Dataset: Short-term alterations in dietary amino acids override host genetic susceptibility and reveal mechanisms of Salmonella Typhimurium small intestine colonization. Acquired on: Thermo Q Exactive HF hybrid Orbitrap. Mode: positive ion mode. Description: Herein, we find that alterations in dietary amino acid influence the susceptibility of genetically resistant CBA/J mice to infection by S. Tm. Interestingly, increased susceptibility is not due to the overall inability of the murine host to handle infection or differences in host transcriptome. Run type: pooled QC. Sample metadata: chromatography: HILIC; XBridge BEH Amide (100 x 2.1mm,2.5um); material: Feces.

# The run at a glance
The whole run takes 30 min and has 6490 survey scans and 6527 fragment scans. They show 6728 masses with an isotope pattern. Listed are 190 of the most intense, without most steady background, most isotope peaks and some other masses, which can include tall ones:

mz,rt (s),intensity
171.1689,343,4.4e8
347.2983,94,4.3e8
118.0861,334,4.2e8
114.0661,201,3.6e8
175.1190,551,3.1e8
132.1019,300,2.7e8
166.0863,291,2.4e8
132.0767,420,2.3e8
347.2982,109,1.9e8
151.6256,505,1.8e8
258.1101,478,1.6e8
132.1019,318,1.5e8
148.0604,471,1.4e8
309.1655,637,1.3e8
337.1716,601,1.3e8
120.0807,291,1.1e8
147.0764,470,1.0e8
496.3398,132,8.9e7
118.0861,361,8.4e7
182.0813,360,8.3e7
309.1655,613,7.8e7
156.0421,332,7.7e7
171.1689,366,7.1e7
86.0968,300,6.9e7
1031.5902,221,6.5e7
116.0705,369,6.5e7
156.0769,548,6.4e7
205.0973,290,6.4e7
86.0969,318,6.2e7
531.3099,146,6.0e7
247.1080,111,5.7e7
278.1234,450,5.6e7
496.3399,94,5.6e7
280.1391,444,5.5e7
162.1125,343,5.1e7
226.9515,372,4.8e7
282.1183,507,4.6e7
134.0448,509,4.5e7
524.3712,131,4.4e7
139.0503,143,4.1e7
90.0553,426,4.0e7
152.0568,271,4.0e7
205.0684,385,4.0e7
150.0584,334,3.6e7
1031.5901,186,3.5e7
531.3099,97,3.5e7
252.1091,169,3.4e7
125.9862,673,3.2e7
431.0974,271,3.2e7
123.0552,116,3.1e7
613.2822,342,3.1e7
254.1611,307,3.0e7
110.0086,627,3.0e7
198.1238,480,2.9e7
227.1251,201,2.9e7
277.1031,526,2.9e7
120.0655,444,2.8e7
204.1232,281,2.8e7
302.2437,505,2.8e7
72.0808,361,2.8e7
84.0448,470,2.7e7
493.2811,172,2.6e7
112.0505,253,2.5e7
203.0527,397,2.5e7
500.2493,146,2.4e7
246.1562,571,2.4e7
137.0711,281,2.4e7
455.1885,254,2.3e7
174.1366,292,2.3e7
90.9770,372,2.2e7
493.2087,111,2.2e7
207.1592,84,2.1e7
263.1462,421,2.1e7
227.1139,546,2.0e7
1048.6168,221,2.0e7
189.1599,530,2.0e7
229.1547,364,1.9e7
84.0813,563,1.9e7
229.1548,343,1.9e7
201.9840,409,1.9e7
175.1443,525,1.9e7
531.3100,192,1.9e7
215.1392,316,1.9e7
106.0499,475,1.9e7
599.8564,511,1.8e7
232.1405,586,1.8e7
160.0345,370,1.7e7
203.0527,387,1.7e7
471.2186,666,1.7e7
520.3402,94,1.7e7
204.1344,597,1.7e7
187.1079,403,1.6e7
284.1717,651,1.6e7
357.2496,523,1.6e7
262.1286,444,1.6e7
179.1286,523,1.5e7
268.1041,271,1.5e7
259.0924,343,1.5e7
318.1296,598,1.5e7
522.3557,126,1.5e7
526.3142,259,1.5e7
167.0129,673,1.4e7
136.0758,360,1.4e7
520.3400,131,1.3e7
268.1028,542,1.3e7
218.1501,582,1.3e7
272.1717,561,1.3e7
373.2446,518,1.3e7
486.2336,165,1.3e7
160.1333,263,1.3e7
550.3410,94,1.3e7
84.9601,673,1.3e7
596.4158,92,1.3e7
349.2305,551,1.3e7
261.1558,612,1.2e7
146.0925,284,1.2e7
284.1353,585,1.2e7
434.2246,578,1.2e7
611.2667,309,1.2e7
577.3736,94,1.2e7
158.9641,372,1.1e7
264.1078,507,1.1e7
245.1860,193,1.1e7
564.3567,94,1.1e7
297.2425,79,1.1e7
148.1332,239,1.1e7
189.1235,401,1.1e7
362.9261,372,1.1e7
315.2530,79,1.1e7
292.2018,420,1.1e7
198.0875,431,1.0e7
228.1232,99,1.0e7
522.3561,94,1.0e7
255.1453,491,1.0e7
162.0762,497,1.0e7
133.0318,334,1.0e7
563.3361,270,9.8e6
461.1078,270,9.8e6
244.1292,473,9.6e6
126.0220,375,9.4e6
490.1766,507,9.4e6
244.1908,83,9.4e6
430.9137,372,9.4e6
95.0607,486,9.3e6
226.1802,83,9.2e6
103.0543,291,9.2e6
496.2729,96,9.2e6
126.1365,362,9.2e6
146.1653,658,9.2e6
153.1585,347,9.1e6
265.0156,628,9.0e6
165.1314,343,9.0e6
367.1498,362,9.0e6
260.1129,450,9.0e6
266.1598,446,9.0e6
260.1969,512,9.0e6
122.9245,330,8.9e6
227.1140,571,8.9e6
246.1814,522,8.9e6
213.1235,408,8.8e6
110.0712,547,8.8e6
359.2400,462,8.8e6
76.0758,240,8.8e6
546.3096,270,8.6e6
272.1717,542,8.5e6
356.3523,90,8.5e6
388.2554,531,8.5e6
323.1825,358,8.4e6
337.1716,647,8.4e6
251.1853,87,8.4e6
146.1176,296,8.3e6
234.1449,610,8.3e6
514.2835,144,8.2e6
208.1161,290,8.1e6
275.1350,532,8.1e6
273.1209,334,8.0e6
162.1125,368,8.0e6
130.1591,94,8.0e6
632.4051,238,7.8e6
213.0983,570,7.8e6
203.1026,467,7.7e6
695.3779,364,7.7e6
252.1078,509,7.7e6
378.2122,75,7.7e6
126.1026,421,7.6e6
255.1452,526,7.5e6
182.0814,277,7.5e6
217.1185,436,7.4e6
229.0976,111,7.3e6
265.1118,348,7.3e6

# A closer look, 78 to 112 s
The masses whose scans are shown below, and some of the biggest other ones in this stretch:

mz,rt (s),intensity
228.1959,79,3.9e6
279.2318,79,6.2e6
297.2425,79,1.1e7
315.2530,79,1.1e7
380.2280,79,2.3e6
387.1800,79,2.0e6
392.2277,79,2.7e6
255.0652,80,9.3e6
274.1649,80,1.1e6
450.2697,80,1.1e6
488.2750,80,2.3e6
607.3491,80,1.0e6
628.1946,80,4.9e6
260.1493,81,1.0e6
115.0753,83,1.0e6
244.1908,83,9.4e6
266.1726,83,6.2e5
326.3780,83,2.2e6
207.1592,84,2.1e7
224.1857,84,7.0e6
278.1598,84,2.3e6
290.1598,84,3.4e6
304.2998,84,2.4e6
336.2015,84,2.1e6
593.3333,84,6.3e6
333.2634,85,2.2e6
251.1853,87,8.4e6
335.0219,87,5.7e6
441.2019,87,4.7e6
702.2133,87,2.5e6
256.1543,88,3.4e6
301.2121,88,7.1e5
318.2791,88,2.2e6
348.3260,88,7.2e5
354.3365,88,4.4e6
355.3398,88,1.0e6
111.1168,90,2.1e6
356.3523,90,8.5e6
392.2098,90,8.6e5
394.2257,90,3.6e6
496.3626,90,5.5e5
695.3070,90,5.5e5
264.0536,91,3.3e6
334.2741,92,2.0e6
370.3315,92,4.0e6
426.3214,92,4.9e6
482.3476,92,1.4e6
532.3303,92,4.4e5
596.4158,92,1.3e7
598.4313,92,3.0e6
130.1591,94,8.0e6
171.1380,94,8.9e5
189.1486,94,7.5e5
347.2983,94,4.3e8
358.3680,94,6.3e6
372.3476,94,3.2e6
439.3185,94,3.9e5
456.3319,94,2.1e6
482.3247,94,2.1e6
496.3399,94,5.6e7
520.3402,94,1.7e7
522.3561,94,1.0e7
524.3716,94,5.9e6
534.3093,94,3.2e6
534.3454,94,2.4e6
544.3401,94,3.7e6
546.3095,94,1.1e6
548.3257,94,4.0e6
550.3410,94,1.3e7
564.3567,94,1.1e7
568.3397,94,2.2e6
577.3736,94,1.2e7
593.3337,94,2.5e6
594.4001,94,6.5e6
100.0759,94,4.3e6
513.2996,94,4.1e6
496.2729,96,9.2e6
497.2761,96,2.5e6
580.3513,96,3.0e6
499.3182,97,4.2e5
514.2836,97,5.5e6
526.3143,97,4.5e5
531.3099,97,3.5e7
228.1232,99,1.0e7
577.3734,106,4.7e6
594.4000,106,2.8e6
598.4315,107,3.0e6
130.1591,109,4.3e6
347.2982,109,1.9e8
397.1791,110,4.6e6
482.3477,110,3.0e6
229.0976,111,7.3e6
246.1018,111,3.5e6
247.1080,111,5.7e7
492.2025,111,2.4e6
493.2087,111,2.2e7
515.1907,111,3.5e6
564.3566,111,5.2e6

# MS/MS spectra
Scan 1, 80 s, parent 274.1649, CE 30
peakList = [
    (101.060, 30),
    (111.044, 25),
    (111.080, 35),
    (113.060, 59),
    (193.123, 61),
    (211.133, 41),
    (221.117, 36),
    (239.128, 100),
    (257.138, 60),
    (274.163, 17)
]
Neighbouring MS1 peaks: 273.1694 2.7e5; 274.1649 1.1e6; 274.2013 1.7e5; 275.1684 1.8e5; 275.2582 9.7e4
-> The ion is C13H24NO5+. (p = 1.00).
Assigned peaks: 101.060 C5H9O2+ (loss of C8H15NO3); 111.044 C6H7O2+ (loss of C7H17NO3); 111.080 C7H11O+ (loss of C6H13NO4); 113.060 C6H9O2+ (loss of C7H15NO3); 193.123 C12H17O2+; 211.133 C12H19O3+ (loss of CH5NO2); 221.117 C13H17O3+ (loss of 2 H2O + NH3); 239.128 C13H19O4+ (loss of H2O + NH3); 257.138 C13H21O5+ (loss of NH3); 274.163 precursor

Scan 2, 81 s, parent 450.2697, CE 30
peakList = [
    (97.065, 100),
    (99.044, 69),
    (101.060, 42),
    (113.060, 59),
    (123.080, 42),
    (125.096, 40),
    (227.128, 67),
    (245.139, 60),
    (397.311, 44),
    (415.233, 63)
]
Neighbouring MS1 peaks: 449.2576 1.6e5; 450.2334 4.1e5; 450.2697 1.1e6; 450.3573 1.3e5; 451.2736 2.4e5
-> Ion C21H40NO9+, likely [M+NH4]+ of C21H36O9; structure open. (p = 0.97).
Assigned peaks: 97.065 C6H9O+; 99.044 C5H7O2+; 101.060 C5H9O2+; 113.060 C6H9O2+; 123.080 C8H11O+; 125.096 C8H13O+; 227.128 C12H19O4+; 245.139 C12H21O5+; 415.233 C21H35O8+ (loss of H2O + NH3)

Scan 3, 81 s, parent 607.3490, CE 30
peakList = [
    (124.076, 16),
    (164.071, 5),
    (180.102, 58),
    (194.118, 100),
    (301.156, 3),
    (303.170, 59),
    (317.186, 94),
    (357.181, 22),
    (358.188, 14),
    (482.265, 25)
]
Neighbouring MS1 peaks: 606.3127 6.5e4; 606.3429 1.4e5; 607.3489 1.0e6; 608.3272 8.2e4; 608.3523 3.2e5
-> Ion C34H47N4O6+, likely [M+H]+ of C34H46N4O6; structure open. (p = 0.95). Likely class: Tetrapyrroles and derivatives.
Assigned peaks: 124.076 C7H10NO+; 164.071 C9H10NO2+; 180.102 C10H14NO2+; 194.118 C11H16NO2+; 303.170 C17H23N2O3+; 317.186 C18H25N2O3+; 357.181 C20H25N2O4+; 358.188 C20H26N2O4+•; 482.265 C27H36N3O5+ (loss of C7H11NO)

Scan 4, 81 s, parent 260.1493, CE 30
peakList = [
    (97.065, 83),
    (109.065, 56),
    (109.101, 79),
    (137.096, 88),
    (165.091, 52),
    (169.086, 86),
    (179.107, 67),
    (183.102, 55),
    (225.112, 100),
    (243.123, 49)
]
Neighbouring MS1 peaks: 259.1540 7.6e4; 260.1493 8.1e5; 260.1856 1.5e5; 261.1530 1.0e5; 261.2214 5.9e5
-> The ion is C12H22NO5+. (p = 1.00).
Assigned peaks: 97.065 C6H9O+ (loss of C6H13NO4); 109.065 C7H9O+ (loss of C5H13NO4); 109.101 C8H13+ (loss of C4H9NO5); 137.096 C9H13O+ (loss of C3H9NO4); 165.091 C10H13O2+; 169.086 C9H13O3+ (loss of C3H9NO2); 179.107 C11H15O2+; 183.102 C10H15O3+ (loss of C2H7NO2); 225.112 C12H17O4+ (loss of H2O + NH3); 243.123 C12H19O5+ (loss of NH3)

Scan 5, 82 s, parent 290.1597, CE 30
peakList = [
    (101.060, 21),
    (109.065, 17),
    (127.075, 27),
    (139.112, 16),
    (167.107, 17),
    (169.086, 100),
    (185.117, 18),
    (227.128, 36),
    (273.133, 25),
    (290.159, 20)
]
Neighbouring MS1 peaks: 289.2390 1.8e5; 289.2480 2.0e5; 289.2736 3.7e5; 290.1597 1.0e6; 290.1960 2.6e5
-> The ion is C13H24NO6+. (p = 0.99).
Assigned peaks: 101.060 C5H9O2+ (loss of C8H15NO4); 109.065 C7H9O+ (loss of C6H15NO5); 127.075 C7H11O2+ (loss of C6H13NO4); 139.112 C9H15O+ (loss of C4H9NO5); 167.107 C10H15O2+ (loss of C3H9NO4); 169.086 C9H13O3+ (loss of C4H11NO3); 185.117 C10H17O3+ (loss of C3H7NO3); 227.128 C12H19O4+ (loss of CH5NO2); 273.133 C13H21O6+ (loss of NH3); 290.159 precursor

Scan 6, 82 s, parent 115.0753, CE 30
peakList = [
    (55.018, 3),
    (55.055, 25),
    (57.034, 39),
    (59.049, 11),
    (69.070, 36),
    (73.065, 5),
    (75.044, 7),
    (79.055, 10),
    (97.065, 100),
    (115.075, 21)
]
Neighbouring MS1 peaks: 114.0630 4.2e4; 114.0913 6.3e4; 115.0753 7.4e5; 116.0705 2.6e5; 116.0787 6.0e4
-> The ion is C6H11O2+. (p = 1.00).
Assigned peaks: 55.055 C4H7+ (loss of C2H4O2); 57.034 C3H5O+ (loss of C3H6O); 59.049 C3H7O+ (loss of C3H4O); 69.070 C5H9+ (loss of CH2O2); 73.065 C4H9O+ (loss of C2H2O); 75.044 C3H7O2+ (loss of C3H4); 79.055 C6H7+ (loss of 2 H2O); 97.065 C6H9O+ (loss of H2O); 115.075 precursor

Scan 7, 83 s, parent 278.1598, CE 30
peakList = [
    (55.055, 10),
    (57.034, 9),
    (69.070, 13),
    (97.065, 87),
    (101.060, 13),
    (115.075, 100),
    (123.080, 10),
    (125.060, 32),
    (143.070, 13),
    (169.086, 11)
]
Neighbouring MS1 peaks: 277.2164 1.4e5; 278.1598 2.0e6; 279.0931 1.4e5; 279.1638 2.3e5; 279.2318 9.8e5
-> The ion is C12H24NO6+. (p = 0.99).
Assigned peaks: 55.055 C4H7+; 57.034 C3H5O+; 69.070 C5H9+; 97.065 C6H9O+ (loss of C6H15NO5); 101.060 C5H9O2+ (loss of C7H15NO4); 115.075 C6H11O2+ (loss of C6H13NO4); 123.080 C8H11O+; 125.060 C7H9O2+; 143.070 C7H11O3+ (loss of C5H13NO3); 169.086 C9H13O3+

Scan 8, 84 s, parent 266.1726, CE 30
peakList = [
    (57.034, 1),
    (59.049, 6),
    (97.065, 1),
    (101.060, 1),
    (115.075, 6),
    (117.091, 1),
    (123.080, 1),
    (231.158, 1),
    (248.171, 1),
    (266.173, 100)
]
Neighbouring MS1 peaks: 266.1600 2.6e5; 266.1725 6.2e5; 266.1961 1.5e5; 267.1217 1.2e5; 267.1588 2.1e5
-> Candidate ion formulas, none certain: C13H25NNaO3+, score 0.26. Small ions: 117.091 C6H13O2+, 115.075 C6H11O2+, 101.060 C5H9O2+, 97.065 C6H9O+, 59.049 C3H7O+, 57.034 C3H5O+.

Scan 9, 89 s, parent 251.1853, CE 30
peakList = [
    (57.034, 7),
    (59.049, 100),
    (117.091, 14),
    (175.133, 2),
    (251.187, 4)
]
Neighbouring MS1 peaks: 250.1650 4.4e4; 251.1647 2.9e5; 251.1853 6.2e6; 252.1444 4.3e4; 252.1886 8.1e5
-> [M+H]+ of C12H26O5; best candidate, uncertain: Tetrapropylene glycol, CC(O)COC(C)COC(C)COC(C)CO. (p = 0.53). Likely class: Organooxygen compounds.
Candidates for C12H26O5 [M+H]+, with the chance of each: Tetrapropylene glycol, CC(O)COC(C)COC(C)COC(C)CO 0.53; CC(O)COCC(C)OC(C)COCC(C)O 0.07; 1-[2-[2-(2-hydroxypropoxy)propoxy]propoxy]propan-2-ol, CC(O)COCC(C)OCC(C)OCC(C)O 0.06; 3-[3-[3-(3-hydroxypropoxy)propoxy]propoxy]propan-1-ol, OCCCOCCCOCCCOCCCO 0.04; something else 0.30
Assigned peaks: 57.034 C3H5O+; 59.049 C3H7O+ (loss of C9H20O4); 117.091 C6H13O2+ (loss of C6H14O3); 251.187 precursor

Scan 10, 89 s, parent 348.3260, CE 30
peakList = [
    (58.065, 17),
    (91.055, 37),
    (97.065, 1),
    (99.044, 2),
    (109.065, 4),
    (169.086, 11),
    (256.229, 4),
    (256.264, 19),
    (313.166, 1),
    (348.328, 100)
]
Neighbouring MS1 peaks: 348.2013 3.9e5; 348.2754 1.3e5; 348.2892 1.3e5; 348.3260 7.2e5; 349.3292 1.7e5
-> Ion C23H42NO+, likely [M]+ of C23H42NO; structure open. (p = 0.90) Likely class: Benzene and substituted derivatives. The spectrum may be mixed.
Candidates for C23H42NO [M]+, with the chance of each: C[N+](C)(CCCCCCCCCCCCCCO)Cc1ccccc1 (in silico) 0.18; something else 0.82
Assigned peaks: 58.065 C3H8N+; 91.055 C7H7+; 109.065 C7H9O+; 256.264 C16H34NO+ (loss of C7H8); 348.328 precursor

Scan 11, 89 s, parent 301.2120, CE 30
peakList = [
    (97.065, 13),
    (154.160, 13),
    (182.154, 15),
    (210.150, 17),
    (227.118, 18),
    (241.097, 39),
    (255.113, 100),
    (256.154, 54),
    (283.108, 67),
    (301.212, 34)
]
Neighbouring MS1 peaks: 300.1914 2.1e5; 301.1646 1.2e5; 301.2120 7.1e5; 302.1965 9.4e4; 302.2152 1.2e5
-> Neutral losses: C2H7N to 256.154, C3H9NO2 to 210.150. Small ions: 97.065 C6H9O+.

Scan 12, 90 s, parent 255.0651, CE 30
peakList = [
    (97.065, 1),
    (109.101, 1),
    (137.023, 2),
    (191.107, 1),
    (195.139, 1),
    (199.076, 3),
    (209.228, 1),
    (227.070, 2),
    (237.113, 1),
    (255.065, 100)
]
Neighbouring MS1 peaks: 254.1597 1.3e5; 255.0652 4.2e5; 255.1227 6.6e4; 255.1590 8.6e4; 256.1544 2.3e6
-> The ion is C15H11O4+.

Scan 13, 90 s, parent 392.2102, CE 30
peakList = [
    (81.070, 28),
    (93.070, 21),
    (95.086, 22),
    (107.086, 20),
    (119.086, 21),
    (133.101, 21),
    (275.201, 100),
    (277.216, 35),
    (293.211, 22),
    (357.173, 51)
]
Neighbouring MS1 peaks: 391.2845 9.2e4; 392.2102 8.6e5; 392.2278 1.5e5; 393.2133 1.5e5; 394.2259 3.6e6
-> Ion C18H34NO6S+, likely [M+NH4]+ of C18H30O6S; structure open. (p = 0.71).
Assigned peaks: 81.070 C6H9+; 93.070 C7H9+; 95.086 C7H11+; 107.086 C8H11+; 119.086 C9H11+; 133.101 C10H13+; 293.211 C18H29O3+; 357.173 C18H29O5S+ (loss of H2O + NH3)

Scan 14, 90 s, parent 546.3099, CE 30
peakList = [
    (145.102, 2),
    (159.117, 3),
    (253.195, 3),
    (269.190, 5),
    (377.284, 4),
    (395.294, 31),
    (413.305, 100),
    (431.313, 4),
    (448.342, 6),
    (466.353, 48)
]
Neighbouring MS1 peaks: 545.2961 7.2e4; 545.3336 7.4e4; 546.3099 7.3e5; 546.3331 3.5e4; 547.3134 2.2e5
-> The ion is C27H48NO8S+.

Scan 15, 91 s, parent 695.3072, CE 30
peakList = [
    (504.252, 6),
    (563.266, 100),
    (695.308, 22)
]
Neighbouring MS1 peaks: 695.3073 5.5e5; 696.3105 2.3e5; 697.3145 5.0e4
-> Candidate ion formulas, none certain: C39H43N4O8+, score 0.09. Neutral losses: C5H8O4 to 563.266.

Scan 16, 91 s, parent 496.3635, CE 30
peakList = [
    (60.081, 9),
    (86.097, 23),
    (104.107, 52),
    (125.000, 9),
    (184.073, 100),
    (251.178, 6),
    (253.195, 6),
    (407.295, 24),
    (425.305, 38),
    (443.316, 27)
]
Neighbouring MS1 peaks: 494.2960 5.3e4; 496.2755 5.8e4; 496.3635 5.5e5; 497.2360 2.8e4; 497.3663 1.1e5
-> Small ions: 104.107 C5H14NO+, 86.097 C5H12N+, 60.081 C3H10N+. Commonly read as 104.107 (choline), though other structures fit.

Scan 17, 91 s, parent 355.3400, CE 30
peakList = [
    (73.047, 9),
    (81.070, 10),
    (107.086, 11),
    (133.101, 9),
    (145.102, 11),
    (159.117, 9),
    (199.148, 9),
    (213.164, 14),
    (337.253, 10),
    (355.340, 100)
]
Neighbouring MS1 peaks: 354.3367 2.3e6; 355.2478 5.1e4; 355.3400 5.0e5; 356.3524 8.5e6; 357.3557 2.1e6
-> Small ions: 145.102 C11H13+, 133.101 C10H13+, 107.086 C8H11+.

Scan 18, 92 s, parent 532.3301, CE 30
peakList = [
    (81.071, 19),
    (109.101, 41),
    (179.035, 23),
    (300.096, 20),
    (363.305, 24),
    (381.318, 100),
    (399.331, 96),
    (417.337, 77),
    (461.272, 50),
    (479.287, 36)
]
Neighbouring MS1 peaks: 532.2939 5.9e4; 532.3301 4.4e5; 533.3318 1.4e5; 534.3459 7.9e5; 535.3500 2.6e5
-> Ion C27H50NO7S+, likely [M+NH4]+ of C27H46O7S; structure open. (p = 0.75). Likely class: Steroids and steroid derivatives.
Assigned peaks: 81.071 C6H9+; 109.101 C8H13+; 179.035 C9H7O4+; 381.318 C24H45OS+ (loss of C3H5NO6); 461.272 C27H41O4S+

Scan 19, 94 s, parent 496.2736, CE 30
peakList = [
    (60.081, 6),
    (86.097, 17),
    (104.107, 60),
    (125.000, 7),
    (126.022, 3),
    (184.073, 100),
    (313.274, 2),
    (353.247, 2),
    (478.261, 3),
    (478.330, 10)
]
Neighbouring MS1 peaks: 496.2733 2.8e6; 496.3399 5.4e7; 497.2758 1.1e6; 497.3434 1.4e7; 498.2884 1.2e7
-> Candidate ion formulas, none certain: C26H42NO6S+, score 0.29. Small ions: 104.107 C5H14NO+, 86.097 C5H12N+, 60.081 C3H10N+. Commonly read as 104.107 (choline), though other structures fit. The spectrum may be mixed.

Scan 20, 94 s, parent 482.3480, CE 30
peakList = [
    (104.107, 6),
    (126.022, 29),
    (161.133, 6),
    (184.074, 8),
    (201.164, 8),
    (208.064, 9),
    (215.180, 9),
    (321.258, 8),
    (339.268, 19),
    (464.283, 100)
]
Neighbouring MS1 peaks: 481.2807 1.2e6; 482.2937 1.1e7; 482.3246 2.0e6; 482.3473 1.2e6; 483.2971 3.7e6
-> Ion formula probably C27H48NO6+. The call may need more than this one scan. Much of the strong signal is not assigned to this ion. The spectrum may be mixed.

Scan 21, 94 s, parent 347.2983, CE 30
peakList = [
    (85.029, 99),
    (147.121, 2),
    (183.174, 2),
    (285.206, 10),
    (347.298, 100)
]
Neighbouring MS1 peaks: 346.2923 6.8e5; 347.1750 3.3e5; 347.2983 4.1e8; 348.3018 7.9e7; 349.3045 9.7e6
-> Candidate ion formulas, none certain: C20H43O2S+, score 0.09. Small ions: 85.029 C4H5O2+.

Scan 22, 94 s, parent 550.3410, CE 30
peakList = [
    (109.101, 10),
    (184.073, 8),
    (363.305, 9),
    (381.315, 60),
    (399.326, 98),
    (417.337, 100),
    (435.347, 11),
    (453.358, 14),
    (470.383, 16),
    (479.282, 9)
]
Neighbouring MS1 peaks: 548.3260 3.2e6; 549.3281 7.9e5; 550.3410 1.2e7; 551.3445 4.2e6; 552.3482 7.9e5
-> The ion is C27H52NO8S+.

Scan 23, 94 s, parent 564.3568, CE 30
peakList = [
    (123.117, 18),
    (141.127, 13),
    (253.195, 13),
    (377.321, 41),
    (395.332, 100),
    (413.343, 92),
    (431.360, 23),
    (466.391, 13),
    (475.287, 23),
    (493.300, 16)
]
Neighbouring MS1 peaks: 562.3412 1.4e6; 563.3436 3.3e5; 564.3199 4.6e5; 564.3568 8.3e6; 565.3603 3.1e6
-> The ion is C28H54NO8S+.

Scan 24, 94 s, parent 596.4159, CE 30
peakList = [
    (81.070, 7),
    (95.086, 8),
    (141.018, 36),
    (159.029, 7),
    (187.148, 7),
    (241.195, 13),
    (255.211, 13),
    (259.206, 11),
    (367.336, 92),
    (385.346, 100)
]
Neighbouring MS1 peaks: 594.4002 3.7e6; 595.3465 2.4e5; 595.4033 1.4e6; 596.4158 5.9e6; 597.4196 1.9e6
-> Ion C33H58NO8+, likely [M+NH4]+ of C33H54O8; structure open. (p = 0.71).
Assigned peaks: 81.070 C6H9+; 95.086 C7H11+; 141.018 C6H5O4+; 159.029 C6H7O5+; 187.148 C14H19+; 241.195 C18H25+; 255.211 C19H27+; 259.206 C18H27O+; 367.336 C27H43+; 385.346 C27H45O+

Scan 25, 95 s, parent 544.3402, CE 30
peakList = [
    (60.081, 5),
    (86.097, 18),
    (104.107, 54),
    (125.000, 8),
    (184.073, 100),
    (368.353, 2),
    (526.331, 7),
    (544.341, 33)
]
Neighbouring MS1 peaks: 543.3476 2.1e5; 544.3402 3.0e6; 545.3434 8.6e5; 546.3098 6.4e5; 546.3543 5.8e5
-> A weak lead: LPC 20:4, C28H50NO7P, [M+H]+. (p = 0.62).
Assigned peaks: 60.081 C3H10N+; 86.097 C5H12N+; 104.107 C5H14NO+; 125.000 C2H6O4P+; 184.073 C5H15NO4P+; 526.331 C28H49NO6P+ (loss of H2O); 544.341 precursor

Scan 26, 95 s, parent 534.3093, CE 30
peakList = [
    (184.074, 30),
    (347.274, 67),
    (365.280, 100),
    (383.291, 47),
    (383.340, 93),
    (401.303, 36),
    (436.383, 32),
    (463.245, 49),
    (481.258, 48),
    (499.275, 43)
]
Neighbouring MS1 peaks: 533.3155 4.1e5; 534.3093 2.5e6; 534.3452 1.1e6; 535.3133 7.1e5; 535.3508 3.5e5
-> Unassigned.

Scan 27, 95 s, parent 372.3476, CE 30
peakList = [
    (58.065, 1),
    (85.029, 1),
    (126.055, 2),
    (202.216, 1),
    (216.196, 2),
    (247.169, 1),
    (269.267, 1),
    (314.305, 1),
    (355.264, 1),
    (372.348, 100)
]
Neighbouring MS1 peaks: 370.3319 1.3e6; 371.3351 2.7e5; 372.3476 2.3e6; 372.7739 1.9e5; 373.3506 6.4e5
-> Ion C22H46NO3+, likely [M]+ of C22H46NO3; structure open. (p = 0.77). Likely class: Fatty Acyls.
Candidates for C22H46NO3 [M]+, with the chance of each: C[N+](C)(CCCCCCCCCCO)CCCCCCCCCC(=O)O (in silico) 0.17; something else 0.83
Assigned peaks: 58.065 C3H8N+; 85.029 C4H5O2+; 202.216 C12H28NO+ (loss of C10H18O2); 216.196 C12H26NO2+ (loss of C10H20O); 314.305 C19H40NO2+ (loss of C3H6O); 372.348 precursor

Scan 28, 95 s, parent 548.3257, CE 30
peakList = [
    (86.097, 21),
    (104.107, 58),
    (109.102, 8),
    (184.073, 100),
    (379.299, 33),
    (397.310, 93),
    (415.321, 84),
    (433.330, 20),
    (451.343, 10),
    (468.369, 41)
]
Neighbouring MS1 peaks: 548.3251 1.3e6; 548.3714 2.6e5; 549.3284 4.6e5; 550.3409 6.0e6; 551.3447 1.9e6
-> Neutral losses: SO3 to 468.369. Small ions: 109.102 C8H13+, 104.107 C5H14NO+, 86.097 C5H12N+. Commonly read as 104.107 (choline), though other structures fit.

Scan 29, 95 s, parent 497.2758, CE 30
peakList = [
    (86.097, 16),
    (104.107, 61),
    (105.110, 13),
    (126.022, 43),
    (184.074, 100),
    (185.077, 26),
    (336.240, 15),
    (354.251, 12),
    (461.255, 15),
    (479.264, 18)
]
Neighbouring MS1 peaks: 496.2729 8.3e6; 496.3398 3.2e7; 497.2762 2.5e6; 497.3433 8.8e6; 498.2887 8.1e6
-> Small ions: 104.107 C5H14NO+, 86.097 C5H12N+. Commonly read as 104.107 (choline), though other structures fit. The spectrum may be mixed.

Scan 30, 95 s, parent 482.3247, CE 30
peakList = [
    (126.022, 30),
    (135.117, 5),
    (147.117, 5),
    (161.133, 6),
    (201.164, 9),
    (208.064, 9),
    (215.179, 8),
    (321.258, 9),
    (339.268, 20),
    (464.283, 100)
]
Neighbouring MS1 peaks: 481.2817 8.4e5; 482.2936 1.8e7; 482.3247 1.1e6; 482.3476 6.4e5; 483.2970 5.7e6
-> Small ions: 161.133 C12H17+, 147.117 C11H15+, 135.117 C10H15+. The spectrum may be mixed.

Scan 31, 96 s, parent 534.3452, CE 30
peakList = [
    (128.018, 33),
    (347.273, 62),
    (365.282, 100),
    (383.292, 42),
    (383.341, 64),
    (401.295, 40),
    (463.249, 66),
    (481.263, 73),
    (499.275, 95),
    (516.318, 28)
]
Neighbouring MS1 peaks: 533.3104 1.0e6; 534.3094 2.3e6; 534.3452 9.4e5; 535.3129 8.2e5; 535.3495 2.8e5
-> No annotation. The spectrum may be mixed.

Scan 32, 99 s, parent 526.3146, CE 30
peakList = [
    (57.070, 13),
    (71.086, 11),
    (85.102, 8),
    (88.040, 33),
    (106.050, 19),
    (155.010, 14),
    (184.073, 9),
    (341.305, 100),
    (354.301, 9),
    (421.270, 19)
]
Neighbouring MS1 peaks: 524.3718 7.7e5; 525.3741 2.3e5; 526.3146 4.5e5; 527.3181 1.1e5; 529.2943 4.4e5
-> A weak lead: LPS 18:0, C24H48NO9P, [M+H]+. (p = 0.68).
Assigned peaks: 57.070 C4H9+; 71.086 C5H11+; 85.102 C6H13+; 88.040 C3H6NO2+; 106.050 C3H8NO3+; 155.010 C3H8O5P+; 184.073 C5H15NO4P+; 341.305 C21H41O3+ (loss of C3H8NO6P); 354.301 C21H40NO3+ (loss of C3H9O6P)

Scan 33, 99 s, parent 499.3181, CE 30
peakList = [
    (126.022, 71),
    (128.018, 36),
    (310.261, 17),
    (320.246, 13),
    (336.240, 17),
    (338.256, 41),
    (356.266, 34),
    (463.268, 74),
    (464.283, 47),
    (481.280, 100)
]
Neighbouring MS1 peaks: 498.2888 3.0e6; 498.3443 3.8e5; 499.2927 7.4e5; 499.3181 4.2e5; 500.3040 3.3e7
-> No annotation. The spectrum may be mixed.

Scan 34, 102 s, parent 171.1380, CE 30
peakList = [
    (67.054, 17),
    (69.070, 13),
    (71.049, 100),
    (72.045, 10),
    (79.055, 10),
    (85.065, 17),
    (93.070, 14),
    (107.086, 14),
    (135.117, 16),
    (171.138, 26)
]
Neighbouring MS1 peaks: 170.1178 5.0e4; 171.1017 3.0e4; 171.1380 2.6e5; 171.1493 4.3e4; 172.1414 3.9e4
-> The ion is C10H19O2+. (p = 1.00).
Assigned peaks: 67.054 C5H7+ (loss of C5H12O2); 69.070 C5H9+ (loss of C5H10O2); 71.049 C4H7O+ (loss of C6H12O); 79.055 C6H7+; 85.065 C5H9O+ (loss of C5H10O); 93.070 C7H9+; 107.086 C8H11+; 135.117 C10H15+ (loss of 2 H2O); 171.138 precursor

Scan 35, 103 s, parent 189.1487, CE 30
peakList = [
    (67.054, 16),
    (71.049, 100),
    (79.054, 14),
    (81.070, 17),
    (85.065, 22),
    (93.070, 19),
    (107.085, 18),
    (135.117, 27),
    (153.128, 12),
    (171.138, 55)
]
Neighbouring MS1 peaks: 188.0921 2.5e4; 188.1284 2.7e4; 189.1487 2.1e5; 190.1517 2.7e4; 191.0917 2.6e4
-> Ion C10H21O3+, likely [M+H]+ of C10H20O3; structure open. (p = 0.96).
Candidates for C10H20O3 [M+H]+, with the chance of each: 10-Hydroxydecanoic acid, O=C(O)CCCCCCCCCO 0.06; 2,6-Dimethyl-7-octene-2,3,6-triol, C=CC(C)(O)CCC(O)C(C)(C)O 0.04; something else 0.90
Assigned peaks: 67.054 C5H7+; 71.049 C4H7O+ (loss of C6H14O2); 79.054 C6H7+; 81.070 C6H9+; 85.065 C5H9O+ (loss of C5H12O2); 93.070 C7H9+; 107.085 C8H11+; 135.117 C10H15+ (loss of 3 H2O); 153.128 C10H17O+ (loss of 2 H2O); 171.138 C10H19O2+ (loss of H2O)

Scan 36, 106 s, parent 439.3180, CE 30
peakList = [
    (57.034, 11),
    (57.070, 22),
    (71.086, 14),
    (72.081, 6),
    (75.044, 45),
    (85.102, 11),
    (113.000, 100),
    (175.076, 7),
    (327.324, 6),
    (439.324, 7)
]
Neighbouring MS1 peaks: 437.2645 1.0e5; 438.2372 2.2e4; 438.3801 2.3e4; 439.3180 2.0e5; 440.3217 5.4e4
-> Tentatively mLPA(O-18:0), CCCCCCCCCCCCCCCCCCOCC(O)COP(=O)(O)OC or a related isomer (C22H47O6P, [M+H]+). (p = 0.69). Likely class: Glycerophospholipids.
Assigned peaks: 57.034 C3H5O+; 57.070 C4H9+; 71.086 C5H11+; 75.044 C3H7O2+; 85.102 C6H13+; 113.000 CH6O4P+; 439.324 precursor

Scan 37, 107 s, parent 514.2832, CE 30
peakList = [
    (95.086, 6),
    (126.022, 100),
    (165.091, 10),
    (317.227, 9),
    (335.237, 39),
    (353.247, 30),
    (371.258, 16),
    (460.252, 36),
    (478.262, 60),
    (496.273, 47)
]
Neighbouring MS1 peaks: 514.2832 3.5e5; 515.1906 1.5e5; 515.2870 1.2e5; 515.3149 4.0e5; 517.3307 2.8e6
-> The ion is C26H44NO7S+. (p = 0.99). Likely class: Steroids and steroid derivatives.
Assigned peaks: 95.086 C7H11+; 126.022 C2H8NO3S+; 165.091 C10H13O2+; 317.227 C24H29+; 335.237 C24H31O+; 353.247 C24H33O2+; 371.258 C24H35O3+; 460.252 C26H38NO4S+ (loss of 3 H2O); 478.262 C26H40NO5S+ (loss of 2 H2O); 496.273 C26H42NO6S+ (loss of H2O)

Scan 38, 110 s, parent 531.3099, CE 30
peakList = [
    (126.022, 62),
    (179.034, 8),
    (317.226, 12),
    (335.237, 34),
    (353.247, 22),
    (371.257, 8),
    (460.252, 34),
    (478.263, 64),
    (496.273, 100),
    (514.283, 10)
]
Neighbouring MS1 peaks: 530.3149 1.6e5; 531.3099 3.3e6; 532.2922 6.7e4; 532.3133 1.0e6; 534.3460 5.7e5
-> Comes out with scan 37, and together they fit one molecule, C26H43NO7S, as [M+H]+ there and [M+NH4]+ here. That would make the ion C26H47N2O7S+.
Assigned peaks: 126.022 C2H8NO3S+; 460.252 C26H38NO4S+; 478.263 C26H40NO5S+ (loss of 2 H2O + NH3); 496.273 C26H42NO6S+ (loss of H2O + NH3); 514.283 C26H44NO7S+ (loss of NH3)

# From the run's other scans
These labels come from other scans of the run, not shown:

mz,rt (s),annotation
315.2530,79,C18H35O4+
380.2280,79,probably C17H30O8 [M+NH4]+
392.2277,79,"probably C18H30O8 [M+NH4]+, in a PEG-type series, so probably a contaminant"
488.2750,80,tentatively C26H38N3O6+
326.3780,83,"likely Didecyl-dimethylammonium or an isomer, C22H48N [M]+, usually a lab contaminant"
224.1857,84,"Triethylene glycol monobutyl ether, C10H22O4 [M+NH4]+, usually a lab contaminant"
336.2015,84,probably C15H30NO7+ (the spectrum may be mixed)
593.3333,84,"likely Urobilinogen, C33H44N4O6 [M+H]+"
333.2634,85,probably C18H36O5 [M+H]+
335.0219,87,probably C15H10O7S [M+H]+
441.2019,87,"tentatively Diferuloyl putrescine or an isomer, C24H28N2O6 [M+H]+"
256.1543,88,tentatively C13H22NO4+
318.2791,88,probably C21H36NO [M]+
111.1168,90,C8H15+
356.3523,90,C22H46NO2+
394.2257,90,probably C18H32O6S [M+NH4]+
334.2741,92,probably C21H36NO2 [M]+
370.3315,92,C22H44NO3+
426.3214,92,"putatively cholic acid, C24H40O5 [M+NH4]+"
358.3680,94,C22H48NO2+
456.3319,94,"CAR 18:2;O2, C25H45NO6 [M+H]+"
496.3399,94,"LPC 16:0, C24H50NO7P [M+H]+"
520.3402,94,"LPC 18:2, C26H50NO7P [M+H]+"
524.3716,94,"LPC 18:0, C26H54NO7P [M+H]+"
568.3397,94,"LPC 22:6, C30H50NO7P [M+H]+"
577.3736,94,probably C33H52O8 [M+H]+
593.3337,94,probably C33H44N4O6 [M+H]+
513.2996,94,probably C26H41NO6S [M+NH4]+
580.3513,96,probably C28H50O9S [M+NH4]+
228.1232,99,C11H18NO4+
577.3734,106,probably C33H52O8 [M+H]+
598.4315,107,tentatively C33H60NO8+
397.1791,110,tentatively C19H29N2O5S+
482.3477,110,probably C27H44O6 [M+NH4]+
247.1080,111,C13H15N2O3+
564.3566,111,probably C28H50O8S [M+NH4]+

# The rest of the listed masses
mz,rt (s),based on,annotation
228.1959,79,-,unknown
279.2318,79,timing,probably [M+H-2H2O]+ of the molecule that gives 315.2530 (C18H34O4)
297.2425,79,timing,probably [M+H-H2O]+ of the molecule that gives 315.2530 (C18H34O4)
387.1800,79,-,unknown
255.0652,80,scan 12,probably C15H11O4+
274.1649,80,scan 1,"C13H24NO5+, in a PEG-type series, so probably a contaminant"
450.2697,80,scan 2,"probably C21H36O9 [M+NH4]+, in a PEG-type series, so probably a contaminant"
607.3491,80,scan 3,probably C34H46N4O6 [M+H]+
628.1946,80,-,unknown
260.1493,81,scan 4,"C12H22NO5+, in a PEG-type series, so probably a contaminant"
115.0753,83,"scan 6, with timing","C6H11O2+, probably an in-source fragment of the molecule that gives 278.1598 (C12H24NO6+)"
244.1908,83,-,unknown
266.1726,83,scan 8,unknown
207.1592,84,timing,"probably [M+H]+ of the molecule that gives 224.1857 (Triethylene glycol monobutyl ether), usually a lab contaminant"
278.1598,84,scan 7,C12H24NO6+
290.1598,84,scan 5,C13H24NO6+
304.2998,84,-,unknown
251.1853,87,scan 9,"tentatively Tetrapropylene glycol, C12H26O5 [M+H]+, usually a lab contaminant"
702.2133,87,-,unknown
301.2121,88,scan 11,unknown
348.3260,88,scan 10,probably C23H42NO [M]+ (the spectrum may be mixed)
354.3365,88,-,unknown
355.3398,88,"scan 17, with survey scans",probably an isotope peak of 354.3365
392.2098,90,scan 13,probably C18H30O6S [M+NH4]+
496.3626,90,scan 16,unknown
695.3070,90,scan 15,unknown
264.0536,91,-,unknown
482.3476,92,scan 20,tentatively C27H48NO6+ (the spectrum may be mixed)
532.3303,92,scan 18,probably C27H46O7S [M+NH4]+
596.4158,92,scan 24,probably C33H54O8 [M+NH4]+
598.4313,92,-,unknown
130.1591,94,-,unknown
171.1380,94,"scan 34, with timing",probably [M+H-H2O]+ of the molecule that gives 189.1486 (C10H20O3)
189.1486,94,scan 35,probably C10H20O3 [M+H]+
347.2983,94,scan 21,unknown
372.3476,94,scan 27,probably C22H46NO3 [M]+
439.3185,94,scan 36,"tentatively mLPA(O-18:0) or an isomer, C22H47O6P [M+H]+"
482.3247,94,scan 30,unknown
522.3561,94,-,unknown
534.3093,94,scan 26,unknown
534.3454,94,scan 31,unknown
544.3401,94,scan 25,"tentatively LPC 20:4, C28H50NO7P [M+H]+"
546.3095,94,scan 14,probably C27H48NO8S+
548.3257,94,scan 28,unknown
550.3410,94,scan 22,probably C27H52NO8S+
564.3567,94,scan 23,probably C28H54NO8S+
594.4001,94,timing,probably [M+NH4]+ of the molecule that gives 577.3736 (C33H52O8)
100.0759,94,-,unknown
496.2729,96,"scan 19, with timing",probably [M+H-H2O]+ of the molecule that gives 531.3099 (C26H43NO7S)
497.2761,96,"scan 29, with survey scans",probably an isotope peak of 496.2729
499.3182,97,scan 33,unknown
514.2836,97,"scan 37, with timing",probably [M+H]+ of the molecule that gives 531.3099 (C26H43NO7S)
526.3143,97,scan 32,"tentatively LPS 18:0, C24H48NO9P [M+H]+"
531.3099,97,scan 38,probably C26H43NO7S [M+NH4]+
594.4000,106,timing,probably [M+NH4]+ of the molecule that gives 577.3734 (C33H52O8)
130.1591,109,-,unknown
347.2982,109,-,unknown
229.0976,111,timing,probably [M+H-H2O]+ of the molecule that gives 247.1080 (C13H14N2O3)
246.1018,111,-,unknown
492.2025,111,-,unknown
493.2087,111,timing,probably [2M+H]+ of the molecule that gives 247.1080 (C13H14N2O3)
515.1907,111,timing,probably [2M+Na]+ of the molecule that gives 247.1080 (C13H14N2O3)

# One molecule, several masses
- At 79 s, 3 masses probably come from one molecule, C18H34O4: 315.2530 [M+H]+, 297.2425 [M+H-H2O]+ and 279.2318 [M+H-2H2O]+.
- At 84 s, 2 masses probably come from one molecule, Triethylene glycol monobutyl ether (C10H22O4), usually a lab contaminant: 224.1857 [M+NH4]+ and 207.1592 [M+H]+.
- At 94 s, 2 masses probably come from one molecule, C10H20O3: 189.1486 [M+H]+ and 171.1380 [M+H-H2O]+.
- At 94 s, 2 masses probably come from one molecule, C33H52O8: 577.3736 [M+H]+ and 594.4001 [M+NH4]+.
- At 97 s, 3 masses probably come from one molecule, C26H43NO7S: 531.3099 [M+NH4]+, 514.2836 [M+H]+ and 496.2729 [M+H-H2O]+.
- At 106 s, 2 masses probably come from one molecule, C33H52O8: 577.3734 [M+H]+ and 594.4000 [M+NH4]+.
- At 111 s, 4 masses probably come from one molecule, C13H14N2O3: 247.1080 [M+H]+, 229.0976 [M+H-H2O]+, 493.2087 [2M+H]+ and 515.1907 [2M+Na]+.